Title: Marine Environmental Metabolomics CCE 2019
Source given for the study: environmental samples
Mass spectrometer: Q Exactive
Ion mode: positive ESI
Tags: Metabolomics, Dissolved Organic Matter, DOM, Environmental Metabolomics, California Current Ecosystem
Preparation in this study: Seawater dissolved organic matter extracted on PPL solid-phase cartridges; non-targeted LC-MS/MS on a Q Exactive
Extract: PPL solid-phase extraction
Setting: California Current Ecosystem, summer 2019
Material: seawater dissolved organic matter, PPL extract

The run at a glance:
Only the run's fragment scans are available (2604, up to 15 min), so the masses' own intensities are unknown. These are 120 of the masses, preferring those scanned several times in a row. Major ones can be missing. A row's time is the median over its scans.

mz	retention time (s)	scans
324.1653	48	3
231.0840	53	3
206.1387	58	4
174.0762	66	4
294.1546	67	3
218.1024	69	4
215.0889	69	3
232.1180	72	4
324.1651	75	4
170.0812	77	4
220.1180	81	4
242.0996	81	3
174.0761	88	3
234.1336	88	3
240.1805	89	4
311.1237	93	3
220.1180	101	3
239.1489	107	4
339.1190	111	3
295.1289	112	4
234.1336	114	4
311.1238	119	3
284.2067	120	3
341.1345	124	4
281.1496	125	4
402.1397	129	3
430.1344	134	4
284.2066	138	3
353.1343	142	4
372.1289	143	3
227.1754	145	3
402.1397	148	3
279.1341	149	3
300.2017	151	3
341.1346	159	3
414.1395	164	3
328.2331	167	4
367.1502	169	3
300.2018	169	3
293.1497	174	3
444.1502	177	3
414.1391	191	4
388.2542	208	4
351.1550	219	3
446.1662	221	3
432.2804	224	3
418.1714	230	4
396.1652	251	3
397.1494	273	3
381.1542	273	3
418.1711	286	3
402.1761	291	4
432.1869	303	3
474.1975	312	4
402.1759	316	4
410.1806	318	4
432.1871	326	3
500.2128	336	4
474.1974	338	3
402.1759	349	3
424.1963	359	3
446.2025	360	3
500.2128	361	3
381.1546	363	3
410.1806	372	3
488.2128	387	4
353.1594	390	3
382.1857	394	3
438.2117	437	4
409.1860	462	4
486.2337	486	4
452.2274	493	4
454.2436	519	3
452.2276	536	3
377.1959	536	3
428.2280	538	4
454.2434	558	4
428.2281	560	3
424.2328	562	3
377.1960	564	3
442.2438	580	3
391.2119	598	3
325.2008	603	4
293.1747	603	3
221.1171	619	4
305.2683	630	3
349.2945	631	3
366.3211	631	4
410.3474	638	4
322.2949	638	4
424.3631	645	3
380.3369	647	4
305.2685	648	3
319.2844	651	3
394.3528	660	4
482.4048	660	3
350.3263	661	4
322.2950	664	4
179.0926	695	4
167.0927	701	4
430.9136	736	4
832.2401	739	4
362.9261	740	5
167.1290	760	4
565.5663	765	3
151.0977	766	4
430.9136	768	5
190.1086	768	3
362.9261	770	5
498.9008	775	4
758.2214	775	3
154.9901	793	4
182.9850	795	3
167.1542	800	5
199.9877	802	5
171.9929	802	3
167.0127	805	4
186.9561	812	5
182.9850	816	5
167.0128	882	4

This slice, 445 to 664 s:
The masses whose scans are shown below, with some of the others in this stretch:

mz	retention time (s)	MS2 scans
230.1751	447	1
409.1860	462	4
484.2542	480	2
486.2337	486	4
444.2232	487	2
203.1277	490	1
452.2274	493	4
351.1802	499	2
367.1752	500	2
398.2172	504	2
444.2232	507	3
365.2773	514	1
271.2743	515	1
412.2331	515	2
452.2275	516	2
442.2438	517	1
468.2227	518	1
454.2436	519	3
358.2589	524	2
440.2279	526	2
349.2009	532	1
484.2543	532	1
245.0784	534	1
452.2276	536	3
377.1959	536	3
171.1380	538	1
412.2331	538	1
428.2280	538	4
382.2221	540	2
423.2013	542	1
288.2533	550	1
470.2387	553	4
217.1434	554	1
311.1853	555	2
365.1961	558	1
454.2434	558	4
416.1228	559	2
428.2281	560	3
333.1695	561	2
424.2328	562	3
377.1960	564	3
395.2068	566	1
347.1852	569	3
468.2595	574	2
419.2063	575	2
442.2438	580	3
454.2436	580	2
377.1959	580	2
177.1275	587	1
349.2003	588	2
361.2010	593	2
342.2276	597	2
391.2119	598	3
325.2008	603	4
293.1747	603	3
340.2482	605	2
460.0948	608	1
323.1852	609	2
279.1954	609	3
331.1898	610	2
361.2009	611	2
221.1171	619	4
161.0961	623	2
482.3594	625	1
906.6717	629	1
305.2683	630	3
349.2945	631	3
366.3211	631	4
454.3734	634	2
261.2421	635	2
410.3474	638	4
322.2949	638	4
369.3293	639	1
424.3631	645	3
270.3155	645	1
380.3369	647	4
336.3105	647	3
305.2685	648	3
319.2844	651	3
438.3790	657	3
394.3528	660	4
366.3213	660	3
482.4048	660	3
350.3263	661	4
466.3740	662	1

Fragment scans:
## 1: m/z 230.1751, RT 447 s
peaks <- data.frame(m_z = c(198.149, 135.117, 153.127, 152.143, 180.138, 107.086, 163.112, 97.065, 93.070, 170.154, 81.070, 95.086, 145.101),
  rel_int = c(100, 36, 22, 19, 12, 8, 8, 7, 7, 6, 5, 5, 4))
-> Likely formula C12H23NO3 ([M+H]+, ion C12H24NO3+). (p = 1.00). Class: Fatty Acyls.
Peak assignments:
- 198.149 = C11H20NO2+
- 180.138 = C11H18NO+
- 170.154 = C10H20NO+
- 163.112 = C11H15O+
- 153.127 = C10H17O+
- 152.143 = C10H18N+
- 145.101 = C11H13+
- 135.117 = C10H15+
- 107.086 = C8H11+
- 97.065 = C6H9O+
- 95.086 = C7H11+
- 93.070 = C7H9+
- 81.070 = C6H9+

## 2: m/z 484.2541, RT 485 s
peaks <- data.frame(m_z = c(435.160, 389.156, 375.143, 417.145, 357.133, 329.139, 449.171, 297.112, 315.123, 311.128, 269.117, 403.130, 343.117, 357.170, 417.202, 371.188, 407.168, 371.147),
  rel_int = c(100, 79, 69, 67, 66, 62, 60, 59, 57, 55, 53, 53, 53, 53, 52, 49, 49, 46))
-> Ion formula C24H38NO9+; adduct and structure open. A better scan would help confirm this. Much of the strong signal is not assigned to this ion.

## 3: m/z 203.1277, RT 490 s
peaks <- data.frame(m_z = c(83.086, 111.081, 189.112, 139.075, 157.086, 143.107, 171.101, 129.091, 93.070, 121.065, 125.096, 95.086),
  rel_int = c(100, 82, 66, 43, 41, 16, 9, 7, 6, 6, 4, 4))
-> Likely formula C10H18O4 ([M+H]+, ion C10H19O4+). (p = 0.99). Class: Fatty Acyls.
Peak assignments:
- 189.112 = C9H17O4+
- 171.101 = C9H15O3+
- 157.086 = C8H13O3+
- 143.107 = C8H15O2+
- 139.075 = C8H11O2+
- 129.091 = C7H13O2+
- 125.096 = C8H13O+
- 121.065 = C8H9O+
- 111.081 = C7H11O+
- 95.086 = C7H11+
- 93.070 = C7H9+
- 83.086 = C6H11+
Ranked candidates for C10H18O4 [M+H]+:
- 8-ethoxy-8-oxooctanoic acid, CCOC(=O)CCCCCCC(=O)O, p=0.18
- Dimethyl suberate, COC(=O)CCCCCCC(=O)OC, p=0.13
- Sebacic acid, O=C(O)CCCCCCCCC(=O)O, p=0.09
- COC(=O)CCCCCCCC(=O)O, p=0.08
- other, p=0.52

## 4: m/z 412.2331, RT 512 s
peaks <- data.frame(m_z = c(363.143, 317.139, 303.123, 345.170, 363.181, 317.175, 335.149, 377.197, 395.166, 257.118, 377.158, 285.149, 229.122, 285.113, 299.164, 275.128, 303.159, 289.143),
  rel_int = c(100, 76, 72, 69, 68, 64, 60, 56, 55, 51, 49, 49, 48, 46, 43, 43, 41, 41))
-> Likely formula C21H30O7 ([M+NH4]+, ion C21H34NO7+). (p = 0.97).
Peak assignments:
- 377.197 = C21H29O6+
- 363.181 = C20H27O6+
- 345.170 = C20H25O5+
- 335.149 = C18H23O6+
- 317.175 = C19H25O4+
- 317.139 = C18H21O5+
- 303.159 = C18H23O4+
- 299.164 = C19H23O3+
- 285.149 = C18H21O3+

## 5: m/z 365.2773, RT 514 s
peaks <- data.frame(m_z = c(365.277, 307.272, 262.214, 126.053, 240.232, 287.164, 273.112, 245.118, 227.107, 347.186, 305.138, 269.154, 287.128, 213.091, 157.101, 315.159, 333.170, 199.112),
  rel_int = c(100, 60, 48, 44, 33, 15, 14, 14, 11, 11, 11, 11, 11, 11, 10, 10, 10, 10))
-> [M+Na]+ of C19H38N2O3; a weak lead is Lauramidopropyl betaine, CCCCCCCCCCCC(=O)NCCC[N+](C)(C)CC(=O)[O-] or something close to it.

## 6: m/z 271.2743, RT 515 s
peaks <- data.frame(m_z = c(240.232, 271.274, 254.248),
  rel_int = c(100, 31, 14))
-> [M+H]+ of C16H34N2O; a weak lead is N-[3-(methylamino)propyl]dodecanamide, CCCCCCCCCCCC(=O)NCCCNC or something close to it. (p = 0.67).
Peak assignments:
- 271.274 = C16H35N2O+ precursor
- 254.248 = C16H32NO+
- 240.232 = C15H30NO+

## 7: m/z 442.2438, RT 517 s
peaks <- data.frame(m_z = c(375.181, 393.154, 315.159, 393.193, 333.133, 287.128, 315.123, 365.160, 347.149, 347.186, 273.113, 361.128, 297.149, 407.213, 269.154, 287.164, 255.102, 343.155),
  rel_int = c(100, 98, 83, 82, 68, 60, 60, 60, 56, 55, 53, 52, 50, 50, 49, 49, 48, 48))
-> Likely formula C22H32O8 ([M+NH4]+, ion C22H36NO8+).

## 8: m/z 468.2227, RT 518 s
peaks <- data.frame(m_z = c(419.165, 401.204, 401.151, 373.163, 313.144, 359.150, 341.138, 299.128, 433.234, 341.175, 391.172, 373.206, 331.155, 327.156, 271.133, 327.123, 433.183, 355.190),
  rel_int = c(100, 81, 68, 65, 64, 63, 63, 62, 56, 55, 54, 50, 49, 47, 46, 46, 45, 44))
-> Ion formula C23H34NO9+; adduct and structure open. (p = 0.99).
Peak assignments:
- 401.204 = C19H31NO8+•
- 359.150 = C20H23O6+
- 341.175 = C21H25O4+
- 331.155 = C19H23O5+
- 271.133 = C17H19O3+

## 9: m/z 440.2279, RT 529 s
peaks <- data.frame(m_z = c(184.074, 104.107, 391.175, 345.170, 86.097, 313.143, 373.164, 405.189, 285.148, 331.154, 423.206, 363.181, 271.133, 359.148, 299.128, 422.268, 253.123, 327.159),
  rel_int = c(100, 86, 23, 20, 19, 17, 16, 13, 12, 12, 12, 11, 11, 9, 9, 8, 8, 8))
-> Small ions: 104.107 C5H14NO+, 86.097 C5H12N+.

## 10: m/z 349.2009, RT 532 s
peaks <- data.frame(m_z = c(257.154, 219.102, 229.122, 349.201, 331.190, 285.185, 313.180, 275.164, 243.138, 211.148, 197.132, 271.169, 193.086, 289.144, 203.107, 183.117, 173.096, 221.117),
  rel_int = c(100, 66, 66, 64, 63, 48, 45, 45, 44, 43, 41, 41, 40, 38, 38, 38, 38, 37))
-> Likely formula C20H28O5 ([M+H]+, ion C20H29O5+). (p = 0.87).
Peak assignments:
- 349.201 = C20H29O5+ precursor
- 331.190 = C20H27O4+
- 313.180 = C20H25O3+
- 289.144 = C17H21O4+
- 285.185 = C19H25O2+
- 275.164 = C17H23O3+
- 271.169 = C18H23O2+
- 257.154 = C17H21O2+
- 243.138 = C16H19O2+
- 229.122 = C15H17O2+
- 219.102 = C13H15O3+
- 211.148 = C16H19+
- 203.107 = C13H15O2+
- 197.132 = C15H17+
- 193.086 = C11H13O3+
- 183.117 = C14H15+
- 173.096 = C12H13O+

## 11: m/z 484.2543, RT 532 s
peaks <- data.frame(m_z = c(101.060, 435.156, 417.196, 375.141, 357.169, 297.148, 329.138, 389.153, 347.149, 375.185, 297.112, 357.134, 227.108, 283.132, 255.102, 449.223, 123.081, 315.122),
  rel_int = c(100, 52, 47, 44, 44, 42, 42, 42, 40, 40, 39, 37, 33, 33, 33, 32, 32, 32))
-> Ion formula C24H38NO9+; adduct and structure open. A better scan would help confirm this. Much of the strong signal is not assigned to this ion.

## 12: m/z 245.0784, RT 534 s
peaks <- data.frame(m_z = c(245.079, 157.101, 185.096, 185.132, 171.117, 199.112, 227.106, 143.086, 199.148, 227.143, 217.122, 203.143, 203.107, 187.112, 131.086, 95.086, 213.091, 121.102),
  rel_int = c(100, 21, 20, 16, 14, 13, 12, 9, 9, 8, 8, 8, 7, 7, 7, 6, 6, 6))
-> Ion formula probably C12H14NaO4+.

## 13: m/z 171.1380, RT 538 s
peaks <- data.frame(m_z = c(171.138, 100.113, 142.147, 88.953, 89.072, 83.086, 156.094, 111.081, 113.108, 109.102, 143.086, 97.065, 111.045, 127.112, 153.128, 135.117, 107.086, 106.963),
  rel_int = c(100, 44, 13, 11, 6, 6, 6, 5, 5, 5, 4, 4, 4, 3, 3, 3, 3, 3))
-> Likely formula C10H18O2 ([M+H]+, ion C10H19O2+).

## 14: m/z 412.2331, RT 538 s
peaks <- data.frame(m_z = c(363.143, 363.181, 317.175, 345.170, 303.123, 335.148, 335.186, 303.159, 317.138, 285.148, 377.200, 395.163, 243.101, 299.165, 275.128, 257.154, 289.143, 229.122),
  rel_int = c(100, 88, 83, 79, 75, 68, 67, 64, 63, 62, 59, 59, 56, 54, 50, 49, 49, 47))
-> Likely formula C21H30O7 ([M+NH4]+, ion C21H34NO7+).

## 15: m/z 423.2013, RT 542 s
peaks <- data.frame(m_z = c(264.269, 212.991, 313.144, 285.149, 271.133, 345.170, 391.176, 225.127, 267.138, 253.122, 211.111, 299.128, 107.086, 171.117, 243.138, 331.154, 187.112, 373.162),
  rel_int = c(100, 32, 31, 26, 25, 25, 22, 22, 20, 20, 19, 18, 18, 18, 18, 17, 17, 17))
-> Likely formula C22H30O8 ([M+H]+, ion C22H31O8+). (p = 0.86).
Peak assignments:
- 391.176 = C21H27O7+
- 345.170 = C20H25O5+
- 331.154 = C19H23O5+
- 313.144 = C19H21O4+
- 285.149 = C18H21O3+
- 271.133 = C17H19O3+
- 243.138 = C16H19O2+
- 225.127 = C16H17O+
- 187.112 = C13H15O+
- 171.117 = C13H15+
- 107.086 = C8H11+

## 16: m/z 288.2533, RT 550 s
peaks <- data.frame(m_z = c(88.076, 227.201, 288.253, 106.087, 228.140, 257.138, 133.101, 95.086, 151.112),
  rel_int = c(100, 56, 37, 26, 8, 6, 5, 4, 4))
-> [M+H]+ of C16H33NO3; a weak lead is Lauryl diethanolamide, CCCCCCCCCCCC(=O)N(CCO)CCO or something close to it. (p = 0.52).
Peak assignments:
- 288.253 = C16H34NO3+ precursor
- 227.201 = C14H27O2+
- 151.112 = C10H15O+
- 133.101 = C10H13+
- 106.087 = C4H12NO2+
- 95.086 = C7H11+
- 88.076 = C4H10NO+
Ranked candidates for C16H33NO3 [M+H]+:
- Lauryl diethanolamide, CCCCCCCCCCCC(=O)N(CCO)CCO, p=0.31
- other, p=0.69

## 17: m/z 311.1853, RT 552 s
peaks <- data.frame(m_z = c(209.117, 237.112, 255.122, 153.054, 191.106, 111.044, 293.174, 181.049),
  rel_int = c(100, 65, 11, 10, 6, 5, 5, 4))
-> Likely formula C17H26O5 ([M+H]+, ion C17H27O5+). (p = 0.83).
Peak assignments:
- 209.117 = C12H17O3+
- 191.106 = C12H15O2+
- 181.049 = C9H9O4+
- 153.054 = C8H9O3+
- 111.044 = C6H7O2+

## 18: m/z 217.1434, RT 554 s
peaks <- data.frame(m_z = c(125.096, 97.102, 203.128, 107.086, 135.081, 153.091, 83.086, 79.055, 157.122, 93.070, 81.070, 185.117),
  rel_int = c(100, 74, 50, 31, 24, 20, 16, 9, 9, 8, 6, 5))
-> [M+H]+ of C11H20O4, probably Dimethyl azelate, COC(=O)CCCCCCCC(=O)OC. (p = 0.71).
Peak assignments:
- 203.128 = C10H19O4+
- 185.117 = C10H17O3+
- 157.122 = C9H17O2+ from *CCCCCCCC(=O)OC
- 153.091 = C9H13O2+
- 135.081 = C9H11O+
- 125.096 = C8H13O+
- 107.086 = C8H11+
- 97.102 = C7H13+
- 93.070 = C7H9+
- 83.086 = C6H11+
- 81.070 = C6H9+
- 79.055 = C6H7+
Ranked candidates for C11H20O4 [M+H]+:
- Dimethyl azelate, COC(=O)CCCCCCCC(=O)OC, p=0.71
- 10-Methoxy-10-oxodecanoic acid, COC(=O)CCCCCCCCC(=O)O, p=0.04
- other, p=0.25

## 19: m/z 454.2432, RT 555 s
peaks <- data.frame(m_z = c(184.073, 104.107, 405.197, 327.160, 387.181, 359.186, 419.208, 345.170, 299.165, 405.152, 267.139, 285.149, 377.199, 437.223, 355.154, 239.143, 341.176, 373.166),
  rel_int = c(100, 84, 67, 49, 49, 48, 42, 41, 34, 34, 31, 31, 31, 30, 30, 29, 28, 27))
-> Losses from the precursor: H2O + NH3 to 419.208. Small ions: 104.107 C5H14NO+.

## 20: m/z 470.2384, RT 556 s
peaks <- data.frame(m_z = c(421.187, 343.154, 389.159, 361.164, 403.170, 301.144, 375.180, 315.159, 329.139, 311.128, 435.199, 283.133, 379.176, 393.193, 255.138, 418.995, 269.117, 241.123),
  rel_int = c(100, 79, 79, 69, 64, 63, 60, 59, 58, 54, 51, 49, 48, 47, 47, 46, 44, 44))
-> Likely formula C23H32O9 ([M+NH4]+, ion C23H36NO9+).

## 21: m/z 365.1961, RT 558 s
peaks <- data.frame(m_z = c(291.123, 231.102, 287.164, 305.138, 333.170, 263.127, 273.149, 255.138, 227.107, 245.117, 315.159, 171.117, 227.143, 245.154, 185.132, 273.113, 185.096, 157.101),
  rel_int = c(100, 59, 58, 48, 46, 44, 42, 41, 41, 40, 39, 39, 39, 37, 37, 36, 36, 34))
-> Likely formula C20H28O6 ([M+H]+, ion C20H29O6+). (p = 0.83).
Peak assignments:
- 333.170 = C19H25O5+
- 315.159 = C19H23O4+
- 305.138 = C17H21O5+
- 291.123 = C16H19O5+
- 287.164 = C18H23O3+
- 273.149 = C17H21O3+
- 255.138 = C17H19O2+
- 245.154 = C16H21O2+
- 231.102 = C14H15O3+
- 227.143 = C16H19O+
- 185.132 = C14H17+
- 185.096 = C13H13O+
- 171.117 = C13H15+
- 157.101 = C12H13+

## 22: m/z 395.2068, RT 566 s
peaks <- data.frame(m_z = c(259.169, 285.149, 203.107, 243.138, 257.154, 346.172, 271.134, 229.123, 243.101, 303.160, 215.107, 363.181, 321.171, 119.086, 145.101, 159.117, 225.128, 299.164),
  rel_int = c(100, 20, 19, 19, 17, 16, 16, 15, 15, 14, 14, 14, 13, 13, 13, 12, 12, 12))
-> Likely formula C21H30O7 ([M+H]+, ion C21H31O7+). (p = 0.86).
Peak assignments:
- 363.181 = C20H27O6+
- 321.171 = C18H25O5+
- 303.160 = C18H23O4+
- 299.164 = C19H23O3+
- 285.149 = C18H21O3+
- 259.169 = C17H23O2+
- 257.154 = C17H21O2+
- 243.138 = C16H19O2+
- 229.123 = C15H17O2+
- 215.107 = C14H15O2+
- 203.107 = C13H15O2+
- 159.117 = C12H15+
- 145.101 = C11H13+
- 119.086 = C9H11+

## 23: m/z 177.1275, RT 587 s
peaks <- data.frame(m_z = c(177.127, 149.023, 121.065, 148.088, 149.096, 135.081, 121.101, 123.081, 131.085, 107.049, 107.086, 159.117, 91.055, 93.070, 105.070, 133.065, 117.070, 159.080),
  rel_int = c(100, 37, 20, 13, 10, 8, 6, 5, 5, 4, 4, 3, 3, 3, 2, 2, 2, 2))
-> Ion formula C12H17O+; adduct and structure open. (p = 1.00).
Peak assignments:
- 177.127 = C12H17O+ precursor
- 159.117 = C12H15+
- 149.096 = C10H13O+
- 148.088 = C10H12O+•
- 135.081 = C9H11O+
- 133.065 = C9H9O+
- 131.085 = C10H11+
- 123.081 = C8H11O+
- 121.101 = C9H13+
- 121.065 = C8H9O+
- 117.070 = C9H9+
- 107.086 = C8H11+
- 107.049 = C7H7O+
- 105.070 = C8H9+
- 93.070 = C7H9+
- 91.055 = C7H7+

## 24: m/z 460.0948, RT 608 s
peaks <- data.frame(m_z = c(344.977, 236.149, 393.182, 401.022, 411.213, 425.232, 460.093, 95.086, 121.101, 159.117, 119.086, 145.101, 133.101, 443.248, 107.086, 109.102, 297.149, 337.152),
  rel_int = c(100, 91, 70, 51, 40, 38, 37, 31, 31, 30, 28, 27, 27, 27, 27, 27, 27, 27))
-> Losses from the precursor: C3H9N to 401.022. Small ions: 159.117 C12H15+, 145.101 C11H13+, 133.101 C10H13+, 121.101 C9H13+, 119.086 C9H11+, 109.102 C8H13+, 107.086 C8H11+, 95.086 C7H11+.

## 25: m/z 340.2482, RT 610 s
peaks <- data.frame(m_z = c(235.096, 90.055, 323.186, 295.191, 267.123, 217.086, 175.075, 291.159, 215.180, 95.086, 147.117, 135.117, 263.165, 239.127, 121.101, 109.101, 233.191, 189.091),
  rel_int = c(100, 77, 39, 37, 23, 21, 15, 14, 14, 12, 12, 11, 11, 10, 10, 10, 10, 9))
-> Ion formula C19H34NO4+; adduct and structure open. (p = 0.91).
Peak assignments:
- 295.191 = C17H27O4+
- 263.165 = C16H23O3+
- 233.191 = C16H25O+
- 215.180 = C16H23+
- 175.075 = C11H11O2+
- 147.117 = C11H15+
- 135.117 = C10H15+
- 121.101 = C9H13+
- 109.101 = C8H13+
- 95.086 = C7H11+
- 90.055 = C3H8NO2+

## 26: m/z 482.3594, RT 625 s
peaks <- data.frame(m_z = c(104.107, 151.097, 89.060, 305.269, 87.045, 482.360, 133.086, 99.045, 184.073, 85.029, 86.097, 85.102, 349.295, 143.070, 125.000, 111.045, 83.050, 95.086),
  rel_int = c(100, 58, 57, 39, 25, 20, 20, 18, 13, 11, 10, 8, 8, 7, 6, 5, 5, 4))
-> Likely formula C24H52NO6P ([M+H]+, ion C24H53NO6P+). (p = 0.84).
Peak assignments:
- 482.360 = C24H53NO6P+ precursor
- 184.073 = C5H15NO4P+
- 143.070 = C7H11O3+
- 125.000 = C2H6O4P+
- 111.045 = C6H7O2+
- 104.107 = C5H14NO+
- 99.045 = C5H7O2+
- 95.086 = C7H11+
- 87.045 = C4H7O2+
- 86.097 = C5H12N+
- 85.102 = C6H13+
- 85.029 = C4H5O2+
- 83.050 = C5H7O+

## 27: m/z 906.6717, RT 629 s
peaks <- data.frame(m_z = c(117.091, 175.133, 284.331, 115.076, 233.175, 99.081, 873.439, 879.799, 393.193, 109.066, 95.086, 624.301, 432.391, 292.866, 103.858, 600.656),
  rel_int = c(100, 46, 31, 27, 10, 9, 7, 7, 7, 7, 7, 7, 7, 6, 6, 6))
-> [M+NH4]+ of C45H92O16, probably CC(O)COC(C)COC(C)COC(C)COC(C)COC(C)COC(C)COC(C)COC(C)COC(C)COC(C)COC(C)COC(C)COC(C)COC(C)CO. (p = 0.73). Class: Organooxygen compounds.
Peak assignments:
- 393.193 = C21H29O7+
- 233.175 = C12H25O4+
- 175.133 = C9H19O3+
- 117.091 = C6H13O2+
- 115.076 = C6H11O2+
- 109.066 = C7H9O+
- 99.081 = C6H11O+
- 95.086 = C7H11+
Ranked candidates for C45H92O16 [M+NH4]+:
- CC(O)COC(C)COC(C)COC(C)COC(C)COC(C)COC(C)COC(C)COC(C)COC(C)COC(C)COC(C)COC(C)COC(C)COC(C)CO, p=0.73
- other, p=0.27

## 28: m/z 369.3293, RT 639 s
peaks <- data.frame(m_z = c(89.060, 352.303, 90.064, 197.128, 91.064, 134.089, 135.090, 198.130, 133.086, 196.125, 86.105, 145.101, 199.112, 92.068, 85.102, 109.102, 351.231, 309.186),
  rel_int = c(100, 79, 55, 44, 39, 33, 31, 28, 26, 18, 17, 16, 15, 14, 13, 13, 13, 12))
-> Losses from the precursor: NH3 to 352.303. Small ions: 145.101 C11H13+, 133.086 C6H13O3+, 109.102 C8H13+, 89.060 C4H9O2+, 85.102 C6H13+.

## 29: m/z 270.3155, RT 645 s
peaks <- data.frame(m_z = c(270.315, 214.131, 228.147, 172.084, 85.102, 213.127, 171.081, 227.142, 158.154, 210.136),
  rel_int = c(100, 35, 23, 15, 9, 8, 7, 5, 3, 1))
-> Ion formula probably C18H40N+.

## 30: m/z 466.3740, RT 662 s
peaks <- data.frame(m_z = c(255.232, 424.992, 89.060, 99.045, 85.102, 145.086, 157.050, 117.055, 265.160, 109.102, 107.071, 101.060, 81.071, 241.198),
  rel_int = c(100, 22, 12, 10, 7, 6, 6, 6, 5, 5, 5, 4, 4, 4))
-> Ion formula probably C24H52NO7+. A better scan would help confirm this. (p = 0.68).
Peak assignments:
- 255.232 = C16H31O2+
- 157.050 = C7H9O4+
- 145.086 = C7H13O3+
- 117.055 = C5H9O3+
- 109.102 = C8H13+
- 107.071 = C4H11O3+
- 101.060 = C5H9O2+
- 99.045 = C5H7O2+
- 85.102 = C6H13+
- 81.071 = C6H9+

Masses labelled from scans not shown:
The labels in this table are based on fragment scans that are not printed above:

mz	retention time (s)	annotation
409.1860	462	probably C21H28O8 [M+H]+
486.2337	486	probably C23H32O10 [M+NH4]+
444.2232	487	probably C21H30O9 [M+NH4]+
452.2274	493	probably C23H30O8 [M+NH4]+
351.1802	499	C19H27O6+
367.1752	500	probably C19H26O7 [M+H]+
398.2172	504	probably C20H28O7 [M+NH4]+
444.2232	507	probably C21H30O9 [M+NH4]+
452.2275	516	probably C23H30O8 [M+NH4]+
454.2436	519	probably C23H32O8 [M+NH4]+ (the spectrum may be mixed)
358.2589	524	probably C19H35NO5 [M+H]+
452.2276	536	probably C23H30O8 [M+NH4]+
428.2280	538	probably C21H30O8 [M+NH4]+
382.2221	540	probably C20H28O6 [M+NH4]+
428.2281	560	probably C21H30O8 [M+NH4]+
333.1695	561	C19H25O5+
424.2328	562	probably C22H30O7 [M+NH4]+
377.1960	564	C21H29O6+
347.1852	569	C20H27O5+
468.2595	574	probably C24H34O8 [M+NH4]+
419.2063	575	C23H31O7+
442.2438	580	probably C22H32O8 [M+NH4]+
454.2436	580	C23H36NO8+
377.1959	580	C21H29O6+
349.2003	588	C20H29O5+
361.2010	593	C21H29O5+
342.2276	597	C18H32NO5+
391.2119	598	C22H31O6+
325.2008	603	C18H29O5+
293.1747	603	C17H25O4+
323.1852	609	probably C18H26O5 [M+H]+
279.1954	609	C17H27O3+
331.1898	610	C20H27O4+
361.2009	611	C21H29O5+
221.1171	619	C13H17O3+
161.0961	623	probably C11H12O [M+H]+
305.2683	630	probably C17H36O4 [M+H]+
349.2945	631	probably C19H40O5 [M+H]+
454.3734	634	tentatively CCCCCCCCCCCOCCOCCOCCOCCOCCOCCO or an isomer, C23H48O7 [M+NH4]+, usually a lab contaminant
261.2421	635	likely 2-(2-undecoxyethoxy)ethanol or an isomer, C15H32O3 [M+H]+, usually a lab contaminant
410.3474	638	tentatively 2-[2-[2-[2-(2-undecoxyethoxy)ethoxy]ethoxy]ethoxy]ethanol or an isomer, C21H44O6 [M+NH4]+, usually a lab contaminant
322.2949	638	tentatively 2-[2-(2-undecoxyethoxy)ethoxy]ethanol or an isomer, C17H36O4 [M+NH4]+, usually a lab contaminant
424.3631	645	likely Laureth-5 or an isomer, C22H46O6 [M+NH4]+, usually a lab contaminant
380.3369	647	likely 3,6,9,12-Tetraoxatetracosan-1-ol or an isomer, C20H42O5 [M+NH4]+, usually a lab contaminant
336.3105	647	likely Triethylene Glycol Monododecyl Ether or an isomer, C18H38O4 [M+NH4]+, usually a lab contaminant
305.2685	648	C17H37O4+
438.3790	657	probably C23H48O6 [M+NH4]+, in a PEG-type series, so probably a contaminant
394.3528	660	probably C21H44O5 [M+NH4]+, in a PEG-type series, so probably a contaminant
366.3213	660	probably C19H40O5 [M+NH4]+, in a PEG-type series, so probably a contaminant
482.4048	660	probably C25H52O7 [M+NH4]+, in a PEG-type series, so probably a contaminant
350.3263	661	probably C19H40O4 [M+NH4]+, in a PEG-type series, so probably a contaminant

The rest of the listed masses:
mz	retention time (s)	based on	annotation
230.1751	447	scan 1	probably C12H23NO3 [M+H]+
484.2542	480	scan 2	probably C24H38NO9+ (the spectrum may be mixed)
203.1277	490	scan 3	probably C10H18O4 [M+H]+
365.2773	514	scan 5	tentatively Lauramidopropyl betaine or an isomer, C19H38N2O3 [M+Na]+, usually a lab contaminant
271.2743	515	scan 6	tentatively N-[3-(methylamino)propyl]dodecanamide or an isomer, C16H34N2O [M+H]+, usually a lab contaminant
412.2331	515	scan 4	probably C21H30O7 [M+NH4]+
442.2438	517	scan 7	probably C22H32O8 [M+NH4]+
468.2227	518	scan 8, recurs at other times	C23H34NO9+ (perhaps background, or a peak's tail)
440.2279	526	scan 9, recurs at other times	no label (perhaps background, or a peak's tail)
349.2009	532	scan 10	probably C20H28O5 [M+H]+
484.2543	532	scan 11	probably C24H38NO9+ (the spectrum may be mixed)
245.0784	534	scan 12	tentatively C12H14NaO4+
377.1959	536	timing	probably [M+H-H2O]+ of the molecule that gives 412.2331 (C21H30O7)
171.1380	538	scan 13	probably C10H18O2 [M+H]+
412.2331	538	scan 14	probably C21H30O7 [M+NH4]+
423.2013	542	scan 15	probably C22H30O8 [M+H]+
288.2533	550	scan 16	tentatively Lauryl diethanolamide or an isomer, C16H33NO3 [M+H]+, usually a lab contaminant
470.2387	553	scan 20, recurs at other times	probably C23H32O9 [M+NH4]+ (perhaps background, or a peak's tail)
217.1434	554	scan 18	likely Dimethyl azelate, C11H20O4 [M+H]+
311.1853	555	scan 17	probably C17H26O5 [M+H]+
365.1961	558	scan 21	probably C20H28O6 [M+H]+
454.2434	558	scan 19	no label
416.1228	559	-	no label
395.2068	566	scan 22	probably C21H30O7 [M+H]+
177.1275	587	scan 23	C12H17O+
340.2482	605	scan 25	C19H34NO4+
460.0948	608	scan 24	no label
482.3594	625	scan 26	probably C24H52NO6P [M+H]+
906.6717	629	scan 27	likely CC(O)COC(C)COC(C)COC(C)COC(C)COC(C)COC(C)COC(C)COC(C)COC(C)COC(C)COC(C)COC(C)COC(C)COC(C)CO, C45H92O16 [M+NH4]+, usually a lab contaminant
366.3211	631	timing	probably [M+NH4]+ of the molecule that gives 349.2945 (C19H40O5)
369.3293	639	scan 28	no label
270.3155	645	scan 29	tentatively C18H40N+
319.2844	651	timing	probably [M+H]+ of the molecule that gives 336.3105 (likely Triethylene Glycol Monododecyl Ether or an isomer), usually a lab contaminant
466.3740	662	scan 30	tentatively C24H52NO7+

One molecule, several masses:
- At 538 s, 2 masses probably come from one molecule, C21H30O7: 412.2331 [M+NH4]+ and 377.1959 [M+H-H2O]+.
- At 631 s, 2 masses probably come from one molecule, C19H40O5: 349.2945 [M+H]+ and 366.3211 [M+NH4]+.
- At 647 s, 2 masses probably come from one molecule, likely Triethylene Glycol Monododecyl Ether or an isomer (C18H38O4), usually a lab contaminant: 336.3105 [M+NH4]+ and 319.2844 [M+H]+.